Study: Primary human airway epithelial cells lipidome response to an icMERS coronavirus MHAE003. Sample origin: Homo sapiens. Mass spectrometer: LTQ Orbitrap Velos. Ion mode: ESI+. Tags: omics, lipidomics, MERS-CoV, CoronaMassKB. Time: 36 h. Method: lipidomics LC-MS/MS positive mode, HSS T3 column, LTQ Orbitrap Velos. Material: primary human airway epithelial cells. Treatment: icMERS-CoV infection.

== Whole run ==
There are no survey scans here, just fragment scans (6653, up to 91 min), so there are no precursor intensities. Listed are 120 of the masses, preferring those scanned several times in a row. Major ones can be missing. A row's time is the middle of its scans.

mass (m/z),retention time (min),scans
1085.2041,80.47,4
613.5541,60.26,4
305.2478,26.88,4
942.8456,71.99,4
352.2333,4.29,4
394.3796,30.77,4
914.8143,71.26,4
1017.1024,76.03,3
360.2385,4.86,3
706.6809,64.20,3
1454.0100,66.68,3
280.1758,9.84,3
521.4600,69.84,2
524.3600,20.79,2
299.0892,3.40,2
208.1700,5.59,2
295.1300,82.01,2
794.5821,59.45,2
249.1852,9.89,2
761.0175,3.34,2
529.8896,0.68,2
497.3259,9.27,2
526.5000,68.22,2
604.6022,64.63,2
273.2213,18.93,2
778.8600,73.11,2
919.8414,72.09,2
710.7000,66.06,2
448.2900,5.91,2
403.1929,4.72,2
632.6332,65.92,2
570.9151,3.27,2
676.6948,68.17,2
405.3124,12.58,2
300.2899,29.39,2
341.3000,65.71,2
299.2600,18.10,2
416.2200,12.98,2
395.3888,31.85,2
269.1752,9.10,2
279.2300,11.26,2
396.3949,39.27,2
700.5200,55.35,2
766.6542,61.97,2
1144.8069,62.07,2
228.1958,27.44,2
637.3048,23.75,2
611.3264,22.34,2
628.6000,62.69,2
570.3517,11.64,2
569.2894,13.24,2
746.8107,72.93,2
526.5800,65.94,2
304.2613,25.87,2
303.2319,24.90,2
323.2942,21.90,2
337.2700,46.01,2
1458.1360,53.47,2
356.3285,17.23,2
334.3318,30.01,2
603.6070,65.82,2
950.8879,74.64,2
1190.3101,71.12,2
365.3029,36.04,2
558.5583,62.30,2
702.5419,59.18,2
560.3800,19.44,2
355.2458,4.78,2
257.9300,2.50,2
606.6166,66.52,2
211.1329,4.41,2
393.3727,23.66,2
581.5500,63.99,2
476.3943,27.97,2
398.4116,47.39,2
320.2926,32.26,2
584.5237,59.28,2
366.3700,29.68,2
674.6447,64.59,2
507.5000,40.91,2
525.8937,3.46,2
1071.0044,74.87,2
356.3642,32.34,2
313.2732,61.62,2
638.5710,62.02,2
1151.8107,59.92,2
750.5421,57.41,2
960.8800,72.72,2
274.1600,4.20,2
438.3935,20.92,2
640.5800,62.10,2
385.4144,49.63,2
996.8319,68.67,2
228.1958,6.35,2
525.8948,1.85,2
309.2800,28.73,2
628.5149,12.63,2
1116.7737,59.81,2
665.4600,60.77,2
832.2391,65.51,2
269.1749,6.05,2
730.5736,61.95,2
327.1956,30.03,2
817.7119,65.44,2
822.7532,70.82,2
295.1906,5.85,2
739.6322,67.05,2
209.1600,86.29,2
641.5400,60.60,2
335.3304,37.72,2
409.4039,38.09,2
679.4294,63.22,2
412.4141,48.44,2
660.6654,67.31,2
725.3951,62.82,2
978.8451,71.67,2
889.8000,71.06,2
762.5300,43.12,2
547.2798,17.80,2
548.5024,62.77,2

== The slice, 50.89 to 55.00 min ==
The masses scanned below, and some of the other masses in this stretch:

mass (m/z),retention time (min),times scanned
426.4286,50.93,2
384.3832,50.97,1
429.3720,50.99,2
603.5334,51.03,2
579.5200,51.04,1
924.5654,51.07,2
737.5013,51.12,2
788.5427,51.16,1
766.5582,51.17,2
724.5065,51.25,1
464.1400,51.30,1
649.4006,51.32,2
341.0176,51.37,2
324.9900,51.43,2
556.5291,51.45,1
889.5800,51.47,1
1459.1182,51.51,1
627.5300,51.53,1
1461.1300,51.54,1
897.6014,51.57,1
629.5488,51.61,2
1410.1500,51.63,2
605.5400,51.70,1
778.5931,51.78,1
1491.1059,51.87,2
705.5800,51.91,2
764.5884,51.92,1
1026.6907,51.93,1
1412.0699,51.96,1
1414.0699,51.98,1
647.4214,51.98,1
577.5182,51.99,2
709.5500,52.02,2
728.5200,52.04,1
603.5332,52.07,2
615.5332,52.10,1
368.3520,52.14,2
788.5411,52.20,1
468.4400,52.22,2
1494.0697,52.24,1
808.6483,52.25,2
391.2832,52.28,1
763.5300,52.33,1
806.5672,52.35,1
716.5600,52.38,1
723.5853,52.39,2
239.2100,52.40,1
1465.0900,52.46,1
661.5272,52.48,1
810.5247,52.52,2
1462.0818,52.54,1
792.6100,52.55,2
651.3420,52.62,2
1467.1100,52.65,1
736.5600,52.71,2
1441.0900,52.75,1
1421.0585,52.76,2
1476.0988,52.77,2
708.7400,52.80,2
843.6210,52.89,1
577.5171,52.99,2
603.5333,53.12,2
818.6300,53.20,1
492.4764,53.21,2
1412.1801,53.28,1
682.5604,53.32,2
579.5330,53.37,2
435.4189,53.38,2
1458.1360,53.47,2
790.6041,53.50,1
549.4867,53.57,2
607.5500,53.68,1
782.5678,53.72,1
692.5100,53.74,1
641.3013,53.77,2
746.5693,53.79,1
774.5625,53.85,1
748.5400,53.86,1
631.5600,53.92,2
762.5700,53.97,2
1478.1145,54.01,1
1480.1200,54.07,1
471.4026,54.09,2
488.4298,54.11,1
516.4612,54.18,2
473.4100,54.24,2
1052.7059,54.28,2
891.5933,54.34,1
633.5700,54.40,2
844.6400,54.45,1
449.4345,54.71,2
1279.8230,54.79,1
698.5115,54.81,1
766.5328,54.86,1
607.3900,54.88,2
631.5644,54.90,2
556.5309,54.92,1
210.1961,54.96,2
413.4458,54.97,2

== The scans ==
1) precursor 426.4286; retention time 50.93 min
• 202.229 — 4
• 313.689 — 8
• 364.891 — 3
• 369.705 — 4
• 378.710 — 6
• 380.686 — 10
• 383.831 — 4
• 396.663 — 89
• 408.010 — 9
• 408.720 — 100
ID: Ion formula probably C27H56NO2+. A better scan would help confirm this. Much of the strong signal is not assigned to this ion.

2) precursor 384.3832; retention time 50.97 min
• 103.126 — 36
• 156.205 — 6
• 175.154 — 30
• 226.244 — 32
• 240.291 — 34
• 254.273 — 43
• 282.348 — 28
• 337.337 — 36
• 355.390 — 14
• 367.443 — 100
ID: Ion formula probably C24H50NO2+. Much of the strong signal is not assigned to this ion.

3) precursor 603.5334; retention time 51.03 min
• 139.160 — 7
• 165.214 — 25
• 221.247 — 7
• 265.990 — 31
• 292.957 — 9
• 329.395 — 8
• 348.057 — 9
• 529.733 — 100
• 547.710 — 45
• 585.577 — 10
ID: Composition C39H71O4+; not identified further. A better scan would help confirm this.

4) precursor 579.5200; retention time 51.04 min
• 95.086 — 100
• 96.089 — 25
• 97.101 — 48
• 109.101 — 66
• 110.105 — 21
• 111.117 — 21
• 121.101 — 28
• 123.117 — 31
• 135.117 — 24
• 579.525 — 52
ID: Low-mass fragments fit 135.117 C10H15+, 123.117 C9H15+, 121.101 C9H13+, 111.117 C8H15+, 109.101 C8H13+, 97.101 C7H13+, 95.086 C7H11+.

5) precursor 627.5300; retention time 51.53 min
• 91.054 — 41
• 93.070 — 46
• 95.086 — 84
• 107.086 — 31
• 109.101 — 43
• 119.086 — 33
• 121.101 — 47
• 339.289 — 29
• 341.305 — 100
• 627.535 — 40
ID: Ion formula probably C41H71O4+.
Peak formulas, by exact mass:
91.054 C7H7+
93.070 C7H9+
95.086 C7H11+
107.086 C8H11+
109.101 C8H13+
119.086 C9H11+
121.101 C9H13+
339.289 C21H39O3+
341.305 C21H41O3+
627.535 C41H71O4+ precursor

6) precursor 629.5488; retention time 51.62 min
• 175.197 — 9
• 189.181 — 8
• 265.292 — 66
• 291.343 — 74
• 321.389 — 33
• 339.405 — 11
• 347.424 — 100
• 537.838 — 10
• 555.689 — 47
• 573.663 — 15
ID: Composition C41H73O4+; not identified further. A better scan would help confirm this.

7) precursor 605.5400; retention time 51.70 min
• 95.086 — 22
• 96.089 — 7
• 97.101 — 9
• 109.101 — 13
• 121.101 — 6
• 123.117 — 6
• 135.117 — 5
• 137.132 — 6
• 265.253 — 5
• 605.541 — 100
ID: Low-mass fragments fit 137.132 C10H17+, 135.117 C10H15+, 123.117 C9H15+, 121.101 C9H13+, 109.101 C8H13+, 97.101 C7H13+, 95.086 C7H11+.

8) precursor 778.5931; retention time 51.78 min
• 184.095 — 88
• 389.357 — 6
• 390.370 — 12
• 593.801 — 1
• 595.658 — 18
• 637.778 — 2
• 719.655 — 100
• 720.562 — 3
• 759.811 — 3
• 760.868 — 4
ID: Ion formula probably C42H85NO9P+. A better scan would help confirm this.

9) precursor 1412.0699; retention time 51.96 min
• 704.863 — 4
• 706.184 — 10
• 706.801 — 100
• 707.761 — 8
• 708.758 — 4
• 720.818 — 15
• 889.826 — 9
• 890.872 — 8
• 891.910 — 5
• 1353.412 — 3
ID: Composition C76H153N2O16P2+; not identified further. This ion alone may not settle the call. Much of the strong signal is not assigned to this ion.

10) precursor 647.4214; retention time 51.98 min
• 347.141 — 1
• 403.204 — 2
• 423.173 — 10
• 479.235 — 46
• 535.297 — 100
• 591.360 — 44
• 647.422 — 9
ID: Mass differences fit C4H8 to 591.360. Formula candidates: C30H63O14+ 0.39.

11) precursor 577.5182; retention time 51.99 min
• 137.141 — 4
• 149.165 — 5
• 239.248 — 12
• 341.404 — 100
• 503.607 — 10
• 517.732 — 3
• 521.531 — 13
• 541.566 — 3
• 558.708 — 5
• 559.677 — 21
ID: Composition C37H69O4+; not identified further. A better scan would help confirm this.

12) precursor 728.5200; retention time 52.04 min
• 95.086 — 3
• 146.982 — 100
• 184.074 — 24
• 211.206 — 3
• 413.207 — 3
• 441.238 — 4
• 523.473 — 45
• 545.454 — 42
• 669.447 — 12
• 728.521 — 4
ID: C38H76NNaO8P+; most likely C38H76NO8P as [M+Na]+. No structure assigned.
Peak formulas, by exact mass:
146.982 C2H5NaO4P+
669.447 C35H67NaO8P+ loss of C3H9N
728.521 C38H76NNaO8P+ precursor

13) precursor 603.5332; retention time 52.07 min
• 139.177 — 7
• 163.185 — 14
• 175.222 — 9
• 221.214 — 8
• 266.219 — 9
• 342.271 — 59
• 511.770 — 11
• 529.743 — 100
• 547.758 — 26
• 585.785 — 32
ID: Ion formula probably C39H71O4+.

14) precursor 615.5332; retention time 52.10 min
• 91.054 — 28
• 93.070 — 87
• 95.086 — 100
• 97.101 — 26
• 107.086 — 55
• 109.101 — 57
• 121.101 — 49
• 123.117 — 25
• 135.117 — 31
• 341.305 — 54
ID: Ion formula probably C40H71O4+. Class: Glycerolipids.
Peak formulas, by exact mass:
91.054 C7H7+
93.070 C7H9+
95.086 C7H11+
97.101 C7H13+
107.086 C8H11+
109.101 C8H13+
121.101 C9H13+
123.117 C9H15+
135.117 C10H15+
341.305 C21H41O3+

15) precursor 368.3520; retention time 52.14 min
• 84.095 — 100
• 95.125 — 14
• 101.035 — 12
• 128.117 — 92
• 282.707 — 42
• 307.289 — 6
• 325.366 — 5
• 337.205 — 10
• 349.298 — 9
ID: Ion formula probably C23H46NO2+. Much of the strong signal is not assigned to this ion.

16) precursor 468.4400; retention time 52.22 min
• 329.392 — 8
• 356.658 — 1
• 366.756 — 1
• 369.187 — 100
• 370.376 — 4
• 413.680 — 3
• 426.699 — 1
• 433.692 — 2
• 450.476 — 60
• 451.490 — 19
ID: Composition C29H58NO3+; not identified further. A better scan would help confirm this. Much of the strong signal is not assigned to this ion.

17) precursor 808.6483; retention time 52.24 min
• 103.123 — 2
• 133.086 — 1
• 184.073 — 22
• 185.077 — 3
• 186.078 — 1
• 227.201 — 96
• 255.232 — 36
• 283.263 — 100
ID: [M+NH4]+ of C44H86O11; probably CCCCCCCCCCCCCCCC(=O)OCCOCCOCCOCCOCCOCCOCCOCCOC(=O)CCCCCCCCCCC or a near isomer. Class: Glycerolipids.
Peak formulas, by exact mass:
227.201 C14H27O2+
255.232 C16H31O2+
283.263 C18H35O2+

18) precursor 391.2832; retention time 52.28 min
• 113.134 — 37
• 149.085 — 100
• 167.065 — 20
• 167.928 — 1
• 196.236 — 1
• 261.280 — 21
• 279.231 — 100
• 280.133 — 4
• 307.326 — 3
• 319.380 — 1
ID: Ion formula probably C24H39O4+. A better scan would help confirm this. Much of the strong signal is not assigned to this ion.

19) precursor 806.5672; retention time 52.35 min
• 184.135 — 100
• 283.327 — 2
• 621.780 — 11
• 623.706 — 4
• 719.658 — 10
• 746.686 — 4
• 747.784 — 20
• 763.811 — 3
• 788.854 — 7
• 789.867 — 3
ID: Composition C46H81NO8P+; not identified further. A better scan would help confirm this. Much of the strong signal is not assigned to this ion.

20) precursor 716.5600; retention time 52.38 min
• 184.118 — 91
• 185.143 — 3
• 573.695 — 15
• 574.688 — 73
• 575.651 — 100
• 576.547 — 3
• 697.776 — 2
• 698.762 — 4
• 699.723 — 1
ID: Ion formula probably C40H79NO7P+. A better scan would help confirm this. Much of the strong signal is not assigned to this ion.

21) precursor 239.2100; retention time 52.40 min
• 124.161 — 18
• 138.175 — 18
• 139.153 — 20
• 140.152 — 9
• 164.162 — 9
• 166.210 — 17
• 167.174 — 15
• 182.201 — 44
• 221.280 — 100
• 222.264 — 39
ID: Ion formula probably C14H27N2O+. A better scan would help confirm this. Much of the strong signal is not assigned to this ion.

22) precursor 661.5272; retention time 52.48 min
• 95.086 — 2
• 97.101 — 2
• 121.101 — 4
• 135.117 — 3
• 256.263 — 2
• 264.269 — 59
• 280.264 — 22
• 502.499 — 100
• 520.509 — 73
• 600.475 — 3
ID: Likely the lipid PE-Cer 34:1;O2 (C36H73N2O6P, [M+H]+).
Peak formulas, by exact mass:
264.269 C18H34N+
280.264 C18H34NO+
502.499 C34H64NO+
520.509 C34H66NO2+

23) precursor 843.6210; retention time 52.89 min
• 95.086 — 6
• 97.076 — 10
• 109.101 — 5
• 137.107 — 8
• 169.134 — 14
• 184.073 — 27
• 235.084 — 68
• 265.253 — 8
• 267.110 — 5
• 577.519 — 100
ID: Low-mass fragments fit 137.107 C8H13N2+, 109.101 C8H13+, 97.076 C5H9N2+, 95.086 C7H11+.

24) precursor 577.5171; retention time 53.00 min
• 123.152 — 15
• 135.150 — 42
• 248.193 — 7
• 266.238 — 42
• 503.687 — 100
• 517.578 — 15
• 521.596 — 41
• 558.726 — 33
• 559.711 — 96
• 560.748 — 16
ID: Composition C37H69O4+; not identified further. A better scan would help confirm this.

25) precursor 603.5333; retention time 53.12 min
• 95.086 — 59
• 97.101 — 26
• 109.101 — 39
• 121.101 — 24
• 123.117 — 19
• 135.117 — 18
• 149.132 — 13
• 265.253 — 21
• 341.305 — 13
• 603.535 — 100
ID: C39H71O4+; most likely C39H72O5 as [M+H-H2O]+. No structure assigned. Class: Glycerolipids.
Peak formulas, by exact mass:
95.086 C7H11+
97.101 C7H13+
109.101 C8H13+
121.101 C9H13+
123.117 C9H15+
135.117 C10H15+
149.132 C11H17+
265.253 C18H33O+
341.305 C21H41O3+
603.535 C39H71O4+ precursor

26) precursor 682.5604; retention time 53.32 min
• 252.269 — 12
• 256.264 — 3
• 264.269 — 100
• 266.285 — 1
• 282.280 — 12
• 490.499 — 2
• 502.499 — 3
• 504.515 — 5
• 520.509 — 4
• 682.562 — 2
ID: Tentatively the lipid HexCer 34:1;O2 (C40H77NO8, [M+H-H2O]+).
Peak formulas, by exact mass:
252.269 C17H34N+
264.269 C18H34N+
282.280 C18H36NO+
504.515 C34H66NO+
682.562 C40H76NO7+ precursor

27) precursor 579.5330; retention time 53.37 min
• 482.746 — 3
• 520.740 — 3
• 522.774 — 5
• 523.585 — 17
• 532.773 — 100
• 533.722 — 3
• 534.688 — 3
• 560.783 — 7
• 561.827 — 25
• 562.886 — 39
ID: Composition C37H71O4+; not identified further. A better scan would help confirm this.

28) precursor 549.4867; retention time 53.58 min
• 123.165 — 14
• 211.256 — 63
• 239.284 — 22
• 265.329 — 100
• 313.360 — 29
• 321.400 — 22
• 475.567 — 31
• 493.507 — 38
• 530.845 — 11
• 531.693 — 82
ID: Composition C35H65O4+; not identified further. A better scan would help confirm this.

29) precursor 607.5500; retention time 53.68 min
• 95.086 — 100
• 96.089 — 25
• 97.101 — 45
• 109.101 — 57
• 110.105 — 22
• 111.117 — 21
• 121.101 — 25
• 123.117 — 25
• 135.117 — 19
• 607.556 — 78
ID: Low-mass fragments fit 135.117 C10H15+, 123.117 C9H15+, 121.101 C9H13+, 111.117 C8H15+, 109.101 C8H13+, 97.101 C7H13+, 95.086 C7H11+.

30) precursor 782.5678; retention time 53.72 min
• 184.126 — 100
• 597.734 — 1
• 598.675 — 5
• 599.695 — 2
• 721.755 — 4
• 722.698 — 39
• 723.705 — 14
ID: Likely the lipid PC 36:4 (C44H80NO8P, [M+H]+). A better scan would help confirm this.

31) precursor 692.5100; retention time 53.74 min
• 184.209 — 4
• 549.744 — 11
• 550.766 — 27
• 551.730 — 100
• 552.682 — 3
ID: Ion formula probably C40H70NO8+. A better scan would help confirm this. Much of the strong signal is not assigned to this ion.

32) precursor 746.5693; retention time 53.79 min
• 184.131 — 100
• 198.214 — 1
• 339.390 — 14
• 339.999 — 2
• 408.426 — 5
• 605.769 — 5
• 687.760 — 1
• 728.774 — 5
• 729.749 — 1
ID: Ion formula probably C41H81NO8P+. A better scan would help confirm this. Much of the strong signal is not assigned to this ion.

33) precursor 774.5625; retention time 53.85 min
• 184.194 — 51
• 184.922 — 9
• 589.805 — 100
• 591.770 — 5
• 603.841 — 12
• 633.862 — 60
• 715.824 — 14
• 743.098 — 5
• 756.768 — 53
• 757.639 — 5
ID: Ion formula probably C42H81NO9P+. Much of the strong signal is not assigned to this ion.

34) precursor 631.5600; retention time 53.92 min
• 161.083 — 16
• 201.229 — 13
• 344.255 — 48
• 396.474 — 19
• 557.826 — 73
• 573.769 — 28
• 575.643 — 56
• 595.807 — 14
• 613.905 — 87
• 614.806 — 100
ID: Ion formula probably C41H75O4+. A better scan would help confirm this.

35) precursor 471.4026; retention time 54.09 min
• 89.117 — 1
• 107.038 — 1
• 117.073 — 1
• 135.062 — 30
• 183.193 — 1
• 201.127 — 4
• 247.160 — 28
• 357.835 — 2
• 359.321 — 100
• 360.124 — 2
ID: Composition C28H55O5+; not identified further. A better scan would help confirm this. Much of the strong signal is not assigned to this ion.

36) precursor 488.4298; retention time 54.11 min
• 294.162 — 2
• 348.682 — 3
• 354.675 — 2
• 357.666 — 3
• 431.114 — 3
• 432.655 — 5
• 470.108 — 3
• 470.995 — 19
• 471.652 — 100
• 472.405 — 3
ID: Ion formula probably C28H58NO5+. This ion alone may not settle the call. Much of the strong signal is not assigned to this ion.

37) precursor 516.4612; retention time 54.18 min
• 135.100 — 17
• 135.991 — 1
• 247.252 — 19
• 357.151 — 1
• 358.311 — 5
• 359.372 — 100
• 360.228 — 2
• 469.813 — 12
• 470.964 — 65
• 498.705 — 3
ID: Ion formula probably C30H62NO5+. A better scan would help confirm this. Much of the strong signal is not assigned to this ion.

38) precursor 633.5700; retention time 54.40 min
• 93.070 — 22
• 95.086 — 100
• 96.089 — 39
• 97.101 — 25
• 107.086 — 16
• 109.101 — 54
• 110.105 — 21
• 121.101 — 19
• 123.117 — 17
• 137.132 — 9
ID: Low-mass fragments fit 137.132 C10H17+, 123.117 C9H15+, 121.101 C9H13+, 109.101 C8H13+, 107.086 C8H11+, 97.101 C7H13+, 95.086 C7H11+, 93.070 C7H9+.

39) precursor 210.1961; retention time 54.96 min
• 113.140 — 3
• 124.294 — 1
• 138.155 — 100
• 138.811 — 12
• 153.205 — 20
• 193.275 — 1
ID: Composition C12H24N3+; not identified further. A better scan would help confirm this. Much of the strong signal is not assigned to this ion.

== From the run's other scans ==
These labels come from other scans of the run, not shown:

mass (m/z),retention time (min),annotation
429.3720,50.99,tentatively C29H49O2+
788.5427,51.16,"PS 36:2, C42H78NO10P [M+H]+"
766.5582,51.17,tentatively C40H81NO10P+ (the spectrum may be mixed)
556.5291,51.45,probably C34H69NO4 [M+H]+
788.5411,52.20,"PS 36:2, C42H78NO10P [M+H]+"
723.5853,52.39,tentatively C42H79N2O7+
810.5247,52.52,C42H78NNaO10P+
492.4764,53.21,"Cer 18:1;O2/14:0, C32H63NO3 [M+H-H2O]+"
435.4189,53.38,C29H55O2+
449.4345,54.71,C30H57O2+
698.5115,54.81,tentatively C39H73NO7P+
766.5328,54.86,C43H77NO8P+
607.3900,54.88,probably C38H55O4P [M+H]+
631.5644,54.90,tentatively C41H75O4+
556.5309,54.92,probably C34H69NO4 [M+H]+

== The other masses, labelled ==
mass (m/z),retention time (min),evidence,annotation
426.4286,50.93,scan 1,tentatively C27H56NO2+ (the spectrum may be mixed)
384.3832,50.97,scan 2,tentatively C24H50NO2+ (the spectrum may be mixed)
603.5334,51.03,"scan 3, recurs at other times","probably C39H71O4+ (perhaps background, or a peak's tail)"
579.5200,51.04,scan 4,unlabelled
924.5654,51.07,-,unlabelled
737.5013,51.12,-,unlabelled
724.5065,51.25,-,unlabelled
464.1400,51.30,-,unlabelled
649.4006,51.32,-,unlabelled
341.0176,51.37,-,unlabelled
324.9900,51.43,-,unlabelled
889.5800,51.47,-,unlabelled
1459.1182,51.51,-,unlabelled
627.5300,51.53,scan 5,tentatively C41H71O4+
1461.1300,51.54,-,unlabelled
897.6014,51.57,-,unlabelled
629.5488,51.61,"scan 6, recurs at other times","probably C41H73O4+ (perhaps background, or a peak's tail)"
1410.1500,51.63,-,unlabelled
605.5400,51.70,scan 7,unlabelled
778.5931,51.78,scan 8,tentatively C42H85NO9P+
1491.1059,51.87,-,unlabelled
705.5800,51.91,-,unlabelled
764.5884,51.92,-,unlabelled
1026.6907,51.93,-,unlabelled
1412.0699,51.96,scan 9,probably C76H153N2O16P2+ (the spectrum may be mixed)
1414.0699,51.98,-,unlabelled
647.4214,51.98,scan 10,unlabelled
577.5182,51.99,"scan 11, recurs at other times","probably C37H69O4+ (perhaps background, or a peak's tail)"
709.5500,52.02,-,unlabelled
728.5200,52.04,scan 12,probably C38H76NO8P [M+Na]+
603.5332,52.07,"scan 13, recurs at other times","tentatively C39H71O4+ (perhaps background, or a peak's tail)"
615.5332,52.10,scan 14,tentatively C40H71O4+
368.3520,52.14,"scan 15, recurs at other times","tentatively C23H46NO2+ (the spectrum may be mixed) (perhaps background, or a peak's tail)"
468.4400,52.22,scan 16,probably C29H58NO3+ (the spectrum may be mixed)
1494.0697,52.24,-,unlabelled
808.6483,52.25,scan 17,"likely CCCCCCCCCCCCCCCC(=O)OCCOCCOCCOCCOCCOCCOCCOCCOC(=O)CCCCCCCCCCC or an isomer, C44H86O11 [M+NH4]+, usually a lab contaminant"
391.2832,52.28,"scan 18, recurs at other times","tentatively C24H39O4+ (the spectrum may be mixed) (perhaps background, or a peak's tail)"
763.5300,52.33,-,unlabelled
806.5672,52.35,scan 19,probably C46H81NO8P+ (the spectrum may be mixed)
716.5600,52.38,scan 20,tentatively C40H79NO7P+ (the spectrum may be mixed)
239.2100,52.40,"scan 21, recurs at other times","tentatively C14H27N2O+ (the spectrum may be mixed) (perhaps background, or a peak's tail)"
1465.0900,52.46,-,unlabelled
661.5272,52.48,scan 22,"likely PE-Cer 34:1;O2, C36H73N2O6P [M+H]+"
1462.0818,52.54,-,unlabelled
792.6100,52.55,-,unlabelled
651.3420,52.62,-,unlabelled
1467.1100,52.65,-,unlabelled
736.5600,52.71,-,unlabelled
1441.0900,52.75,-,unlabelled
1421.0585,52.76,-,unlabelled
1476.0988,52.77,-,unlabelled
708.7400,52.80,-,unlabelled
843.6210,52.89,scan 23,unlabelled
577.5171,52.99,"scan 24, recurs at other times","probably C37H69O4+ (perhaps background, or a peak's tail)"
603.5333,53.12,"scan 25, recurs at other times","probably C39H72O5 [M+H-H2O]+ (perhaps background, or a peak's tail)"
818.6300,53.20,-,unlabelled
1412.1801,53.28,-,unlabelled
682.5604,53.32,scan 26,"tentatively HexCer 34:1;O2, C40H77NO8 [M+H-H2O]+"
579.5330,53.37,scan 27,probably C37H71O4+
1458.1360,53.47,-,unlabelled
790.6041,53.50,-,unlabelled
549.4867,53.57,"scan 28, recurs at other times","probably C35H65O4+ (perhaps background, or a peak's tail)"
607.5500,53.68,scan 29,unlabelled
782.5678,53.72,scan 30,"likely PC 36:4, C44H80NO8P [M+H]+"
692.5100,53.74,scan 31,tentatively C40H70NO8+ (the spectrum may be mixed)
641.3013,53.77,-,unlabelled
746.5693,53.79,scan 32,tentatively C41H81NO8P+ (the spectrum may be mixed)
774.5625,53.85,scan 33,tentatively C42H81NO9P+ (the spectrum may be mixed)
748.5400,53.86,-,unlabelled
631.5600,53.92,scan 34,tentatively C41H75O4+
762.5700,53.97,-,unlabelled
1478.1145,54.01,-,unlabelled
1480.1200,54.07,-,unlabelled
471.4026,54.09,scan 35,probably C28H55O5+ (the spectrum may be mixed)
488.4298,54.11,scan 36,tentatively C28H58NO5+ (the spectrum may be mixed)
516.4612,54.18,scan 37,tentatively C30H62NO5+ (the spectrum may be mixed)
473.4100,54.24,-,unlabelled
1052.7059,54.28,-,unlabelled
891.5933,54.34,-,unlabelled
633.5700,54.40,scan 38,unlabelled
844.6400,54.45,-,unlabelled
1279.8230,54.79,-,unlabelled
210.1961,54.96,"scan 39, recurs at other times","probably C12H24N3+ (the spectrum may be mixed) (perhaps background, or a peak's tail)"
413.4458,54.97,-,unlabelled